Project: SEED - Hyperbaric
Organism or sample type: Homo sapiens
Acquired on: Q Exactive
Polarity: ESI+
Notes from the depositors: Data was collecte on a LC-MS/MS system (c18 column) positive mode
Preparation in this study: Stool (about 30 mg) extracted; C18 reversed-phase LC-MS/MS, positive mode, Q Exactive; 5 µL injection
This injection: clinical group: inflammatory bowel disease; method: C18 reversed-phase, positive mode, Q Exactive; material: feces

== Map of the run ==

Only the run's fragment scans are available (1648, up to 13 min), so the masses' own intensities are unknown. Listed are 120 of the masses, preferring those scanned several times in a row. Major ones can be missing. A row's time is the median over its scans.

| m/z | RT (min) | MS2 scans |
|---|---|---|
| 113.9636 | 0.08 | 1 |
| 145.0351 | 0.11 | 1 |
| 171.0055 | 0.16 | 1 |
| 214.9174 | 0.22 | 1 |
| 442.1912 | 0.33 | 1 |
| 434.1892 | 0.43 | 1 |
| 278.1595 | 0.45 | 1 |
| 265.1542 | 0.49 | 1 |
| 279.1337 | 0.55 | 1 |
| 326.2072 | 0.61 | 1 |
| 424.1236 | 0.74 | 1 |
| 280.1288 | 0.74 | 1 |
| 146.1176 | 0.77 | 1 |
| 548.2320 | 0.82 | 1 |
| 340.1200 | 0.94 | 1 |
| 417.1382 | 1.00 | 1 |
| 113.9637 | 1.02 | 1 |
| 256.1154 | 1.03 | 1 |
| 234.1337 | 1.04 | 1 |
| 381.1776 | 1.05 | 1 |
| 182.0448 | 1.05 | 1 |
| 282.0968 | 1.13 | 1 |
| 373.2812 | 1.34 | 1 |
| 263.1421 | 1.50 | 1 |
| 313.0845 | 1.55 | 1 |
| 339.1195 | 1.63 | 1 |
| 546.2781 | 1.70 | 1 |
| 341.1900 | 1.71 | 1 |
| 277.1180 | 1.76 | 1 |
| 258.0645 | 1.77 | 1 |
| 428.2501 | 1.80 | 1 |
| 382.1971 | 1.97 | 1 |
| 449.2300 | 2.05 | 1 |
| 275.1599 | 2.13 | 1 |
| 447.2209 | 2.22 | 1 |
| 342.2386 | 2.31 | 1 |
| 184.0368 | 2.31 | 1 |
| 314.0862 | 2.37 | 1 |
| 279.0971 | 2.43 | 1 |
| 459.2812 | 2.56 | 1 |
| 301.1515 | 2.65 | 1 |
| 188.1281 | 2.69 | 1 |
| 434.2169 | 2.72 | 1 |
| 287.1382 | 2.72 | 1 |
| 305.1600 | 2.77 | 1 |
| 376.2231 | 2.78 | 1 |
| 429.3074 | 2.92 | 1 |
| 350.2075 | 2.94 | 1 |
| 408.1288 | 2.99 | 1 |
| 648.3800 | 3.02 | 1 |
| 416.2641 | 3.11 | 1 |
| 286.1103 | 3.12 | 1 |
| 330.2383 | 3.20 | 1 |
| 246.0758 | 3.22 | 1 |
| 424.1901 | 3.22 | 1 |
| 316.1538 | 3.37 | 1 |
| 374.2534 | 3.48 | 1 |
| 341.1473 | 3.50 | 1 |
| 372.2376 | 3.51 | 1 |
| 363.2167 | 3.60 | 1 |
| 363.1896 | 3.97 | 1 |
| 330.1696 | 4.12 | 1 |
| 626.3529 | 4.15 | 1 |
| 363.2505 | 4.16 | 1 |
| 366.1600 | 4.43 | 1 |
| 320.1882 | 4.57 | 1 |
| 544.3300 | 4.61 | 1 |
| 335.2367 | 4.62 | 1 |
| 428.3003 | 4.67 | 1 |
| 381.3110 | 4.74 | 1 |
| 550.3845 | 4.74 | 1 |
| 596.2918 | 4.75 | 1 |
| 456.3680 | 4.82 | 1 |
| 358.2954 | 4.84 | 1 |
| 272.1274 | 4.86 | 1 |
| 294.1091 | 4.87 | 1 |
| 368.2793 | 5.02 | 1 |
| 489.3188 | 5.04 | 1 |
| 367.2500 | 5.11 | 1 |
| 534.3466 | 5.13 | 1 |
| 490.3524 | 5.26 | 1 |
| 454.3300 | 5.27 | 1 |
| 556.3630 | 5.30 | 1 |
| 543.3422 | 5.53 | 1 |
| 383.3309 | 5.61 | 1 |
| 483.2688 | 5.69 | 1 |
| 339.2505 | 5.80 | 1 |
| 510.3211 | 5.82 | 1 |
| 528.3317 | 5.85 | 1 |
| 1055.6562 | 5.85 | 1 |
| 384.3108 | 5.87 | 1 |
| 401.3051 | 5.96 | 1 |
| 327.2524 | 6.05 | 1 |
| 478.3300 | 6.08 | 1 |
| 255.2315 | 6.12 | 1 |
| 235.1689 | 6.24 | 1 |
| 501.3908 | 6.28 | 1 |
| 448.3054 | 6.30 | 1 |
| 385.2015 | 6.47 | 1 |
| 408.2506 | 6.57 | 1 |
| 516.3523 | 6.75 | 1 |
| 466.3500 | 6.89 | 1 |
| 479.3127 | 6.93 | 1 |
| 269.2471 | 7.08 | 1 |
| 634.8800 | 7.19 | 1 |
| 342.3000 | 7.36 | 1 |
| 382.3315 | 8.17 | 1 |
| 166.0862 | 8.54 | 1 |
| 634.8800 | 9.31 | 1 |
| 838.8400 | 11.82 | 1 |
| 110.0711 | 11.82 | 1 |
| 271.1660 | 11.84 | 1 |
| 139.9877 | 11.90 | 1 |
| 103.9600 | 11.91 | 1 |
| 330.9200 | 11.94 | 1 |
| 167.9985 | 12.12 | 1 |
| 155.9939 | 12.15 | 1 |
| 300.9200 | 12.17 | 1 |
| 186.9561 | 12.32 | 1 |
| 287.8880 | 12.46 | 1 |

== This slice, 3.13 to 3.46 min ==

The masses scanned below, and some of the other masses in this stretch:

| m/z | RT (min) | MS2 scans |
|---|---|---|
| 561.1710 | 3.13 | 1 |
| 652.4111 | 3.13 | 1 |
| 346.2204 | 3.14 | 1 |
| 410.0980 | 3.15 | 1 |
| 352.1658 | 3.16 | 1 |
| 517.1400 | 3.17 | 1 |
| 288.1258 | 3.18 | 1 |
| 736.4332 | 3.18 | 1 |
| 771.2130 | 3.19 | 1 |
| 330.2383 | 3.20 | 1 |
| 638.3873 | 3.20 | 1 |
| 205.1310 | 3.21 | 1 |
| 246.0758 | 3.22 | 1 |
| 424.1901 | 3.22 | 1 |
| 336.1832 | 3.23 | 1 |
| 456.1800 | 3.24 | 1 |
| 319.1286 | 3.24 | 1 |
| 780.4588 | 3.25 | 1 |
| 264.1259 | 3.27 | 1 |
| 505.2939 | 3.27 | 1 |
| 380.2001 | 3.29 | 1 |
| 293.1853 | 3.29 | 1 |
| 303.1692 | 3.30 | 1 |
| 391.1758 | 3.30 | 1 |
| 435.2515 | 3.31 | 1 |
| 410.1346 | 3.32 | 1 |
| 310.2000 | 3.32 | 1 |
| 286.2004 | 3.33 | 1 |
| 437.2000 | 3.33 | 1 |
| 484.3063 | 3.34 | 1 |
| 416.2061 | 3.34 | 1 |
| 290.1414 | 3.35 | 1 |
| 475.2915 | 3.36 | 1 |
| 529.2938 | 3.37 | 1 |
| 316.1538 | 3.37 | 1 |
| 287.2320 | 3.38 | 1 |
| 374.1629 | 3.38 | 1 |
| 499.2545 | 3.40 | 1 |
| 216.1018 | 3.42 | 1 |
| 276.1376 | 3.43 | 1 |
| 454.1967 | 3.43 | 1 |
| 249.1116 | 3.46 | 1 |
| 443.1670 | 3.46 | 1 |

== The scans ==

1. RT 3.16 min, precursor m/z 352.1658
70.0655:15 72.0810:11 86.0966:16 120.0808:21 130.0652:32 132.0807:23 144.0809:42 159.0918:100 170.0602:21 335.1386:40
C20H21N3O3, seen as [M+H]+. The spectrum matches Trp-Phe, NC(Cc1c[nH]c2ccccc12)C(=O)NC(Cc1ccccc1)C(=O)O (MSI level 2).
Peak assignments: m/z 120.0808 C8H10N+ phenylalanine immonium; m/z 130.0652 C9H8N+ indolylmethyl (quinolinium); m/z 132.0807 C9H10N+ (*Cc1c[nH]c2ccccc12); m/z 144.0809 C10H10N+; m/z 159.0918 C10H11N2+ tryptophan immonium; m/z 170.0602 C11H8NO+ (loss of C9H14N2O2); m/z 335.1386 C20H19N2O3+ (loss of NH3)

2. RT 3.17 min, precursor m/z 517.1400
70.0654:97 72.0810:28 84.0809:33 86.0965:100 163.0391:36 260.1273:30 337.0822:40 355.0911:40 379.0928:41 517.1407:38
Ranked ion formulas (unconfirmed): C19H25N4O13+ 0.38; C31H21N2O6+ 0.38. Low-mass fragments fit 86.0965 C5H12N+, 84.0809 C5H10N+, 72.0810 C4H10N+, 70.0654 C4H8N+.

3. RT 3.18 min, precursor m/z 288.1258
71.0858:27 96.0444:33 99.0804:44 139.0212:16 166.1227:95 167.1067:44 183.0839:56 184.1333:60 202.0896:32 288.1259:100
Ion formula C13H22NO4S+; adduct and structure open. Likely class: Carboxylic acids and derivatives.
Peak assignments: m/z 71.0858 C5H11+; m/z 96.0444 C5H6NO+ (loss of C8H16O3S); m/z 99.0804 C6H11O+ (loss of C7H11NO3S); m/z 139.0212 C7H7OS+ (loss of C6H15NO3); m/z 166.1227 C10H16NO+ (loss of C3H6O3S); m/z 167.1067 C10H15O2+ (loss of C3H7NO2S); m/z 183.0839 C10H15OS+ (loss of C3H7NO3); m/z 184.1333 C10H18NO2+ (loss of C3H4O2S); m/z 202.0896 C9H16NO2S+ (loss of C4H6O2); m/z 288.1259 C13H22NO4S+ (precursor)

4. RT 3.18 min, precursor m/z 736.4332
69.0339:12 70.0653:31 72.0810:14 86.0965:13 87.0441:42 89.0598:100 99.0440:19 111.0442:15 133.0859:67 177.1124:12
Tentative composition C32H66NO17+.
Peak assignments: m/z 69.0339 C4H5O+; m/z 87.0441 C4H7O2+; m/z 89.0598 C4H9O2+; m/z 99.0440 C5H7O2+; m/z 111.0442 C6H7O2+; m/z 133.0859 C6H13O3+; m/z 177.1124 C8H17O4+

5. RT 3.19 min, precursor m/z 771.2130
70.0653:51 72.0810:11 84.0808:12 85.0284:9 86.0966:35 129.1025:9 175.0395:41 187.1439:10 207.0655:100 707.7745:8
Low-mass fragments fit 129.1025 C6H13N2O+, 86.0966 C5H12N+, 85.0284 C4H5O2+, 84.0808 C5H10N+, 72.0810 C4H10N+, 70.0653 C4H8N+.

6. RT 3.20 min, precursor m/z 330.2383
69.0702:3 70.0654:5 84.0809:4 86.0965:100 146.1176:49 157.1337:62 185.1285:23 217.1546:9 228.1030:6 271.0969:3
C16H32N3O4+; most likely C16H31N3O4 as [M+H]+. No structure assigned.
Peak assignments: m/z 70.0654 C4H8N+; m/z 86.0965 C5H12N+; m/z 146.1176 C7H16NO2+ (loss of C9H16N2O2); m/z 157.1337 C8H17N2O+ (loss of C8H15NO3); m/z 185.1285 C9H17N2O2+ (loss of C7H15NO2); m/z 217.1546 C10H21N2O3+ (loss of C6H11NO)

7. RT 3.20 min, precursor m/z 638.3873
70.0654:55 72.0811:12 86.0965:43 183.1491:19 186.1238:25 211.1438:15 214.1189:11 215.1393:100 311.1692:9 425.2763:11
C30H52N7O8+; most likely C30H51N7O8 as [M+H]+. No structure assigned. Likely class: Polypeptides.
Peak assignments: m/z 70.0654 C4H8N+; m/z 72.0811 C4H10N+; m/z 86.0965 C5H12N+; m/z 183.1491 C10H19N2O+; m/z 186.1238 C8H16N3O2+; m/z 211.1438 C11H19N2O2+; m/z 214.1189 C9H16N3O3+; m/z 215.1393 C10H19N2O3+; m/z 311.1692 C13H27O8+; m/z 425.2763 C21H37N4O5+

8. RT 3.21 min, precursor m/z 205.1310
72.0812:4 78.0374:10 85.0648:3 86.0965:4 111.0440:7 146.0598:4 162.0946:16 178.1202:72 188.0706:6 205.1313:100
C10H18N2NaO+; most likely C10H18N2O as [M+Na]+. No structure assigned. This ion alone may not settle the call.
Peak assignments: m/z 72.0812 C4H10N+ (loss of C6H8NNaO); m/z 85.0648 C5H9O+ (loss of C5H9N2Na); m/z 86.0965 C5H12N+ (loss of C5H6NNaO); m/z 178.1202 C9H17NNaO+ (loss of HCN); m/z 205.1313 C10H18N2NaO+ (precursor)

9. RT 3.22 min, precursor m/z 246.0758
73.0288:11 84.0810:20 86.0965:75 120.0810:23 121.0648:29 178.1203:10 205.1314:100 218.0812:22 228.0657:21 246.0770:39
Neutral losses: H2O to 228.0657, CO to 218.0812. Low-mass fragments fit 121.0648 C8H9O+, 120.0810 C8H10N+, 86.0965 C5H12N+, 84.0810 C5H10N+, 73.0288 C3H5O2+.

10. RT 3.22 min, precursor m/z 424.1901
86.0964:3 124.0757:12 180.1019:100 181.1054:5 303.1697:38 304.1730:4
Ranked ion formulas (unconfirmed): C20H30N3O5S+ 0.56. If right, neutral C20H29N3O5S, [M+H]+. Under C20H30N3O5S+: fragments: 303.1697 C17H23N2O3+, 180.1019 C10H14NO2+, 124.0757 C7H10NO+.

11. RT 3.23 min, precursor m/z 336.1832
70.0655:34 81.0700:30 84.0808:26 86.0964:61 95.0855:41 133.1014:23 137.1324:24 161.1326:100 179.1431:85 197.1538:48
C15H30NO5S+; most likely C15H29NO5S as [M+H]+. No structure assigned.
Peak assignments: m/z 70.0655 C4H8N+; m/z 81.0700 C6H9+; m/z 84.0808 C5H10N+; m/z 86.0964 C5H12N+; m/z 95.0855 C7H11+; m/z 133.1014 C10H13+; m/z 137.1324 C10H17+ (loss of C5H13NO5S); m/z 161.1326 C12H17+; m/z 179.1431 C12H19O+; m/z 197.1538 C12H21O2+ (loss of C3H9NO3S)

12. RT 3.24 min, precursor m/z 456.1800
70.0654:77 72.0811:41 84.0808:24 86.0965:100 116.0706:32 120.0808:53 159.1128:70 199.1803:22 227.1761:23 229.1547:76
Ranked ion formulas (unconfirmed): C20H30N3O7S+ 0.63; C16H30N3O12+ 0.30. If right, neutral C20H29N3O7S, [M+H]+. Under C20H30N3O7S+: assigned ions: 229.1547 C11H21N2O3+, 227.1761 C12H23N2O2+, 199.1803 C11H23N2O+, 159.1128 C7H15N2O2+, 120.0808 C8H10N+, 116.0706 C5H10NO2+, 86.0965 C5H12N+, 84.0808 C5H10N+, 72.0811 C4H10N+, 70.0654 C4H8N+.

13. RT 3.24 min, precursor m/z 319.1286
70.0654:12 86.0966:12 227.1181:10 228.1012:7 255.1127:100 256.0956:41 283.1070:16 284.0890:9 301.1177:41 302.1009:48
C16H19N2O5+; most likely C16H18N2O5 as [M+H]+. No structure assigned.
Peak assignments: m/z 70.0654 C4H8N+; m/z 86.0966 C5H12N+; m/z 227.1181 C14H15N2O+ (loss of C2H4O4); m/z 228.1012 C14H14NO2+ (loss of C2H5NO3); m/z 255.1127 C15H15N2O2+ (loss of CH2O2 + H2O); m/z 283.1070 C16H15N2O3+ (loss of 2 H2O); m/z 301.1177 C16H17N2O4+ (loss of H2O)
Chance of each structure for C16H18N2O5 [M+H]+: 0.16 C=CC1=C(C)C(=O)NC1=CC1(O)NC(=O)C(CCC(=O)O)=C1C; 0.15 C=CC1=C(C)C(=O)NC1(O)C=C1NC(=O)C(CCC(=O)O)=C1C; 0.12 C=CC1=C(C)C(O)(C=C2NC(=O)C(CCC(=O)O)=C2C)NC1=O; 0.12 C=CC1=C(C)C(=CC2(O)NC(=O)C(CCC(=O)O)=C2C)NC1=O; 0.45 none of these

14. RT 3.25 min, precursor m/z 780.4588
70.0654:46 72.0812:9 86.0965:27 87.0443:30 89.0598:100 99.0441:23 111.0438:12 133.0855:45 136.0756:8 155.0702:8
Low-mass fragments fit 155.0702 C8H11O3+, 136.0756 C8H10NO+, 111.0438 C6H7O2+, 99.0441 C5H7O2+, 89.0598 C4H9O2+, 87.0443 C4H7O2+, 86.0965 C5H12N+, 72.0812 C4H10N+, 70.0654 C4H8N+.

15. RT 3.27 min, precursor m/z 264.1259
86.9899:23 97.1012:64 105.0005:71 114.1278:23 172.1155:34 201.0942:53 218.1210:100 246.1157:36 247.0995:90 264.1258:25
C11H22NO4S+; most likely C11H21NO4S as [M+H]+. No structure assigned.
Peak assignments: m/z 86.9899 C3H3OS+ (loss of C8H19NO3); m/z 97.1012 C7H13+ (loss of C4H9NO4S); m/z 105.0005 C3H5O2S+ (loss of C8H17NO2); m/z 114.1278 C7H16N+ (loss of C4H6O4S); m/z 172.1155 C9H18NS+ (loss of C2H4O4); m/z 201.0942 C10H17O2S+ (loss of CH5NO2); m/z 218.1210 C10H20NO2S+ (loss of CH2O2); m/z 246.1157 C11H20NO3S+ (loss of H2O); m/z 247.0995 C11H19O4S+ (loss of NH3); m/z 264.1258 C11H22NO4S+ (precursor)
Chance of each structure for C11H21NO4S [M+H]+: 0.18 CCCCCCC(SCC(N)C(=O)O)C(=O)O (in silico); 0.82 none of these

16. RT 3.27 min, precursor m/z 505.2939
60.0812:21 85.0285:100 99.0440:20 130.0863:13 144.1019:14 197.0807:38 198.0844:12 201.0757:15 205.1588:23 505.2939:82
Ranked ion formulas (unconfirmed): C24H45N2O7S+ 0.27. Low-mass fragments fit 144.1019 C7H14NO2+, 130.0863 C6H12NO2+, 99.0440 C5H7O2+, 85.0285 C4H5O2+, 60.0812 C3H10N+.

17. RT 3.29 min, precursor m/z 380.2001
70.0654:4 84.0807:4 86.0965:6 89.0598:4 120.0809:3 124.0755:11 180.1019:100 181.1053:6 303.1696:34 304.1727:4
Ranked ion formulas (unconfirmed): C19H30N3O3S+ 0.70. If right, neutral C19H29N3O3S, [M+H]+. Under C19H30N3O3S+: peaks explained: 303.1696 C17H23N2O3+, 180.1019 C10H14NO2+, 124.0755 C7H10NO+, 86.0965 C5H12N+, 70.0654 C4H8N+.

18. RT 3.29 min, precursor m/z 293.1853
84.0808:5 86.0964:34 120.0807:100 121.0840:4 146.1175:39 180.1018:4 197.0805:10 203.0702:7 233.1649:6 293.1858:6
C16H25N2O3+; most likely C16H24N2O3 as [M+H]+. No structure assigned.
Peak assignments: m/z 84.0808 C5H10N+; m/z 86.0964 C5H12N+; m/z 120.0807 C8H10N+ (loss of C8H15NO3); m/z 146.1175 C7H16NO2+ (loss of C9H9NO); m/z 233.1649 C14H21N2O+ (loss of C2H4O2); m/z 293.1858 C16H25N2O3+ (precursor)
Chance of each structure for C16H24N2O3 [M+H]+: 0.46 COC(=O)C(CC(C)C)NC(=O)C(N)Cc1ccccc1; 0.07 COC(=O)C(Cc1ccccc1)NC(=O)C(N)CC(C)C; 0.03 CCC(C)C(NC(=O)C(N)Cc1ccccc1)C(=O)OC (in silico); 0.44 none of these

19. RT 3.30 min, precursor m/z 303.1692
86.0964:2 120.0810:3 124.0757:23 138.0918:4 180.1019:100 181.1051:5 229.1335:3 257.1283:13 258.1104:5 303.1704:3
Tentative composition C17H23N2O3+.
Peak assignments: m/z 124.0757 C7H10NO+ (loss of C10H13NO2); m/z 180.1019 C10H14NO2+ (loss of C7H9NO); m/z 257.1283 C15H17N2O2+ (loss of C2H6O); m/z 303.1704 C17H23N2O3+ (precursor)

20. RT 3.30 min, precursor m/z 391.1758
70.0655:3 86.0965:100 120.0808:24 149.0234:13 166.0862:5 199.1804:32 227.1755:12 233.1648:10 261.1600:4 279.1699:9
[M+H]+ of C22H22N4O3; probably H-trp-trp-oh, NC(Cc1c[nH]c2ccccc12)C(=O)NC(Cc1c[nH]c2ccccc12)C(=O)O or a near isomer. Likely class: Carboxylic acids and derivatives. This scan alone may not settle the call.
Peak assignments: m/z 86.0965 C5H12N+; m/z 120.0808 C8H10N+; m/z 149.0234 C8H5O3+; m/z 166.0862 C9H12NO2+

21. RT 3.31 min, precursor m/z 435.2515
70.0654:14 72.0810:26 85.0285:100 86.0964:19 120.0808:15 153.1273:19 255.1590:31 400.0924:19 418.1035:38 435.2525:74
Low-mass fragments fit 153.1273 C10H17O+, 120.0808 C8H10N+, 86.0964 C5H12N+, 85.0285 C4H5O2+, 72.0810 C4H10N+, 70.0654 C4H8N+.

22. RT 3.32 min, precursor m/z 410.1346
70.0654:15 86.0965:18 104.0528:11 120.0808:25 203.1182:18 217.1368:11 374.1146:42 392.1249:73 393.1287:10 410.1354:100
Formula only (level 4): C19H21F2N3O3S, [M+H]+.
Peak assignments: m/z 70.0654 C4H8N+; m/z 86.0965 C5H12N+; m/z 104.0528 C4H10NS+; m/z 120.0808 C8H10N+; m/z 374.1146 C19H18F2N3OS+ (loss of 2 H2O); m/z 392.1249 C19H20F2N3O2S+ (loss of H2O); m/z 410.1354 C19H22F2N3O3S+ (precursor)

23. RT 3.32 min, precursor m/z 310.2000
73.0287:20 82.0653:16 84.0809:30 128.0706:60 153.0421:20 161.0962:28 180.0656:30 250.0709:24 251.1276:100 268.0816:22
Tentative composition C17H28NO4+. This scan alone may not settle the call.
Peak assignments: m/z 73.0287 C3H5O2+; m/z 82.0653 C5H8N+; m/z 84.0809 C5H10N+; m/z 128.0706 C6H10NO2+ (loss of C11H18O2); m/z 153.0421 C7H7NO3+•; m/z 161.0962 C11H13O+ (loss of C6H15NO3); m/z 180.0656 C9H10NO3+ (loss of C8H18O); m/z 251.1276 C14H19O4+ (loss of C3H9N)

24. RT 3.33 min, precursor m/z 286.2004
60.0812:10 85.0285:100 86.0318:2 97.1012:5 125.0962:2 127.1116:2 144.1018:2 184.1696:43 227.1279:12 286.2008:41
[M+H]+ of CAR 8:1, C15H27NO4 (rule-based lipid annotation).
Peak assignments: m/z 60.0812 C3H10N+; m/z 85.0285 C4H5O2+; m/z 97.1012 C7H13+ (loss of C8H15NO4); m/z 184.1696 C11H22NO+ (loss of C4H6O3); m/z 227.1279 C12H19O4+ (loss of C3H9N); m/z 286.2008 C15H28NO4+ (precursor)

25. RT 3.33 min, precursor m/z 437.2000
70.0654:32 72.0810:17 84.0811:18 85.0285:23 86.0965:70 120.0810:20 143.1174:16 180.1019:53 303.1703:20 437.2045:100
Low-mass fragments fit 120.0810 C8H10N+, 86.0965 C5H12N+, 85.0285 C4H5O2+, 84.0811 C5H10N+, 72.0810 C4H10N+, 70.0654 C4H8N+.

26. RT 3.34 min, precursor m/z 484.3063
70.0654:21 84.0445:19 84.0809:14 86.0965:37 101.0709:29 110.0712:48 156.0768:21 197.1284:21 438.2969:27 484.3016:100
Low-mass fragments fit 156.0768 C6H10N3O2+, 110.0712 C5H8N3+, 101.0709 C4H9N2O+, 86.0965 C5H12N+, 84.0809 C5H10N+, 84.0445 C4H6NO+, 70.0654 C4H8N+.

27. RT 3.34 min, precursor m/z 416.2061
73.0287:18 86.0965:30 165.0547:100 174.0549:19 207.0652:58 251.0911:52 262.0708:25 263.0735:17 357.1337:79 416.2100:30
Tentative composition C23H30NO6+.
Peak assignments: m/z 73.0287 C3H5O2+; m/z 86.0965 C5H12N+; m/z 165.0547 C9H9O3+; m/z 174.0549 C10H8NO2+; m/z 207.0652 C11H11O4+; m/z 251.0911 C13H15O5+ (loss of C10H15NO); m/z 262.0708 C13H12NO5+ (loss of C10H18O); m/z 357.1337 C20H21O6+ (loss of C3H9N); m/z 416.2100 C23H30NO6+ (precursor)

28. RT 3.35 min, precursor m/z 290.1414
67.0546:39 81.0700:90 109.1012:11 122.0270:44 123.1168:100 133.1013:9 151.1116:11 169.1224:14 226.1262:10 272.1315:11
C13H24NO4S+; most likely C13H23NO4S as [M+H]+. No structure assigned. Likely class: Carboxylic acids and derivatives.
Peak assignments: m/z 67.0546 C5H7+; m/z 81.0700 C6H9+; m/z 109.1012 C8H13+ (loss of C5H11NO4S); m/z 122.0270 C3H8NO2S+ (loss of C10H16O2); m/z 123.1168 C9H15+ (loss of C4H9NO4S); m/z 133.1013 C10H13+; m/z 151.1116 C10H15O+ (loss of C3H9NO3S); m/z 169.1224 C10H17O2+ (loss of C3H7NO2S); m/z 226.1262 C12H20NOS+ (loss of CH2O2 + H2O); m/z 272.1315 C13H22NO3S+ (loss of H2O)

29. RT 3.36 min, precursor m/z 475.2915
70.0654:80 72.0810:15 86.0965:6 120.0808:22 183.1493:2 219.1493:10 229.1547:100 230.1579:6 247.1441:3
Ion formula C25H39N4O5+; adduct and structure open. Likely class: Polypeptides.
Peak assignments: m/z 70.0654 C4H8N+; m/z 72.0810 C4H10N+; m/z 86.0965 C5H12N+; m/z 120.0808 C8H10N+; m/z 219.1493 C13H19N2O+; m/z 229.1547 C11H21N2O3+

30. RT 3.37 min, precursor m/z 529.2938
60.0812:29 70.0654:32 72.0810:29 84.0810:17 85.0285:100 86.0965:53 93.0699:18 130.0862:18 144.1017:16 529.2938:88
Ranked ion formulas (unconfirmed): C26H45N2O7S+ 0.63. Under C26H45N2O7S+: peaks explained: 144.1017 C7H14NO2+, 130.0862 C6H12NO2+, 93.0699 C7H9+, 86.0965 C5H12N+, 85.0285 C4H5O2+, 84.0810 C5H10N+, 72.0810 C4H10N+, 70.0654 C4H8N+, 60.0812 C3H10N+.

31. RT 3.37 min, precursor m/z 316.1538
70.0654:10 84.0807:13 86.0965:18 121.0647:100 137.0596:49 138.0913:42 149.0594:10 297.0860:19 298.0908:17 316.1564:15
C18H22NO4+; most likely C18H21NO4 as [M+H]+. No structure assigned.
Peak assignments: m/z 70.0654 C4H8N+; m/z 84.0807 C5H10N+; m/z 86.0965 C5H12N+; m/z 121.0647 C8H9O+ (loss of C10H13NO3); m/z 137.0596 C8H9O2+ (loss of C10H13NO2); m/z 138.0913 C8H12NO+ (loss of C10H10O3); m/z 149.0594 C9H9O2+ (loss of C9H13NO2); m/z 316.1564 C18H22NO4+ (precursor)
Chance of each structure for C18H21NO4 [M+H]+: 0.45 n-dihydroferuloyltyramine, COc1cc(CCC(=O)NCCc2ccc(O)cc2)ccc1O; 0.55 none of these

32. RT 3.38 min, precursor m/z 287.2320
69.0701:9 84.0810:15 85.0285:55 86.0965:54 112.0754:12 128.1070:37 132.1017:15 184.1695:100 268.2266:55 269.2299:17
Tentative composition C15H31N2O3+. This scan alone may not settle the call.
Peak assignments: m/z 69.0701 C5H9+; m/z 84.0810 C5H10N+; m/z 85.0285 C4H5O2+; m/z 86.0965 C5H12N+; m/z 112.0754 C6H10NO+ (loss of C9H21NO2); m/z 128.1070 C7H14NO+ (loss of C8H17NO2); m/z 132.1017 C6H14NO2+ (loss of C9H17NO); m/z 184.1695 C11H22NO+ (loss of C4H9NO2)
Chance of each structure for C15H30N2O3 [M+H]+: 0.19 carboxymethyl-dimethyl-[3-(octanoylamino)propyl]azanium, CCCCCCCC(=O)NCCC[N+](C)(C)CC(=O)[O-]; 0.81 none of these

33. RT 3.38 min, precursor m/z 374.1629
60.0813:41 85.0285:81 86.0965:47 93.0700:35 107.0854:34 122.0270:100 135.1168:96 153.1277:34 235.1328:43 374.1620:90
Ranked ion formulas (unconfirmed): C17H28NO6S+ 0.83. Under C17H28NO6S+: fragments: 235.1328 C14H19O3+, 153.1277 C10H17O+, 135.1168 C10H15+, 122.0270 C3H8NO2S+, 107.0854 C8H11+, 93.0700 C7H9+, 86.0965 C5H12N+, 85.0285 C4H5O2+, 60.0813 C3H10N+.

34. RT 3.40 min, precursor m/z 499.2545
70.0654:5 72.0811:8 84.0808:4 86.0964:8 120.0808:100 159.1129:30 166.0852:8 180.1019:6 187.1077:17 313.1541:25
Ranked ion formulas (unconfirmed): C26H35N4O6+ 0.17. Low-mass fragments fit 159.1129 C7H15N2O2+, 120.0808 C8H10N+, 86.0964 C5H12N+, 72.0811 C4H10N+.

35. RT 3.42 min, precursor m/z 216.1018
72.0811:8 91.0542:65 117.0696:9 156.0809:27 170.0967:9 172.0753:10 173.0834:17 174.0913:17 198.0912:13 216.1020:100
Ion formula C13H14NO2+; adduct and structure open.
Peak assignments: m/z 91.0542 C7H7+ (loss of C6H7NO2); m/z 117.0696 C9H9+ (loss of C4H5NO2); m/z 156.0809 C11H10N+ (loss of C2H4O2); m/z 170.0967 C12H12N+ (loss of CH2O2); m/z 172.0753 C11H10NO+ (loss of C2H4O); m/z 173.0834 C11H11NO+•; m/z 174.0913 C11H12NO+ (loss of C2H2O); m/z 198.0912 C13H12NO+ (loss of H2O); m/z 216.1020 C13H14NO2+ (precursor)

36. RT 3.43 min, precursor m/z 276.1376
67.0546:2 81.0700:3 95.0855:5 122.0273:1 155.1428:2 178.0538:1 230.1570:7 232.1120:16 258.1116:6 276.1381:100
Tentative composition C19H18NO+.
Peak assignments: m/z 67.0546 C5H7+; m/z 81.0700 C6H9+ (loss of C13H9NO); m/z 95.0855 C7H11+ (loss of C12H7NO); m/z 232.1120 C17H14N+ (loss of C2H4O); m/z 276.1381 C19H18NO+ (precursor)

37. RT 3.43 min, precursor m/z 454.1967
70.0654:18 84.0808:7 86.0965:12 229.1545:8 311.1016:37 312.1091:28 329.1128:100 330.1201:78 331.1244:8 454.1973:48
Tentative composition C24H28N3O6+. This ion alone may not settle the call.
Peak assignments: m/z 70.0654 C4H8N+; m/z 84.0808 C5H10N+; m/z 86.0965 C5H12N+; m/z 229.1545 C11H21N2O3+; m/z 311.1016 C17H15N2O4+ (loss of C7H13NO2); m/z 312.1091 C17H16N2O4+•; m/z 329.1128 C17H17N2O5+ (loss of C7H11NO); m/z 330.1201 C17H18N2O5+•; m/z 454.1973 C24H28N3O6+ (precursor)

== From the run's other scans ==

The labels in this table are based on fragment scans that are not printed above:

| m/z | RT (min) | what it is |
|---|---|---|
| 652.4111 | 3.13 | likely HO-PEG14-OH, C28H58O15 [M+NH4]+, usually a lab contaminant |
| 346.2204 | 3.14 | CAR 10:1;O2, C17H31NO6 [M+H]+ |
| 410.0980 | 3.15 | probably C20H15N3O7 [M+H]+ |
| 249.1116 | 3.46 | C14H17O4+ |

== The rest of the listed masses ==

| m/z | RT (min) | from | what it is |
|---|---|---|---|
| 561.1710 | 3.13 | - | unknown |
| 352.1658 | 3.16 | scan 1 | putatively Trp-Phe, C20H21N3O3 [M+H]+ |
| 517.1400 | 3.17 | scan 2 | unknown |
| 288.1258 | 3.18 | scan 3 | C13H22NO4S+ |
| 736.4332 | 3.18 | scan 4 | tentatively C32H66NO17+, in a PEG-type series, so probably a contaminant |
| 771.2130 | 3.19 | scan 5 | unknown |
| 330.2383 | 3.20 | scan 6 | probably C16H31N3O4 [M+H]+ |
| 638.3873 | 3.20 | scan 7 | probably C30H51N7O8 [M+H]+ |
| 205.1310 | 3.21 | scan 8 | probably C10H18N2O [M+Na]+ |
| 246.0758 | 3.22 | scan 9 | unknown |
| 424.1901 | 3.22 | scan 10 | unknown |
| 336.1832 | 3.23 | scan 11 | probably C15H29NO5S [M+H]+ |
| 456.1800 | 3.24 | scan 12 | unknown |
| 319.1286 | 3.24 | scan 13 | probably C16H18N2O5 [M+H]+ |
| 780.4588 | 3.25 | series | probably a PEG-type polymer or detergent, in a series with steps of C2H4O |
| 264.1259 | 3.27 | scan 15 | probably C11H21NO4S [M+H]+ |
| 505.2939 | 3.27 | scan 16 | unknown |
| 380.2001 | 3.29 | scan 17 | unknown |
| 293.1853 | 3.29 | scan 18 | probably C16H24N2O3 [M+H]+ |
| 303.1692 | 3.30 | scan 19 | tentatively C17H23N2O3+ |
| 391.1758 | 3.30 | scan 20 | likely H-trp-trp-oh or an isomer, C22H22N4O3 [M+H]+ |
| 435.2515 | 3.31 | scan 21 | unknown |
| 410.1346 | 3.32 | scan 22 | probably C19H21F2N3O3S [M+H]+ |
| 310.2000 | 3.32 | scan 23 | tentatively C17H28NO4+ |
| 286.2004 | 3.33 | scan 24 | CAR 8:1, C15H27NO4 [M+H]+ |
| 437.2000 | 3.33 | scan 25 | unknown |
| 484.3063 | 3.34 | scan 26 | unknown |
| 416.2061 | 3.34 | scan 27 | tentatively C23H30NO6+ |
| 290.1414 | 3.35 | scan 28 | probably C13H23NO4S [M+H]+ |
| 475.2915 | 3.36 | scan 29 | C25H39N4O5+ |
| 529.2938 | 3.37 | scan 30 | unknown |
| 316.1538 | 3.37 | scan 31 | probably C18H21NO4 [M+H]+ |
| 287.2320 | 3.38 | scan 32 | tentatively C15H31N2O3+ |
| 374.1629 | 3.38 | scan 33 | unknown |
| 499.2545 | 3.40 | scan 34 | unknown |
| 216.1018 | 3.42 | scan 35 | C13H14NO2+ |
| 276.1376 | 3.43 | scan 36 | tentatively C19H18NO+ |
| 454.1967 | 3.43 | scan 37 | tentatively C24H28N3O6+ |
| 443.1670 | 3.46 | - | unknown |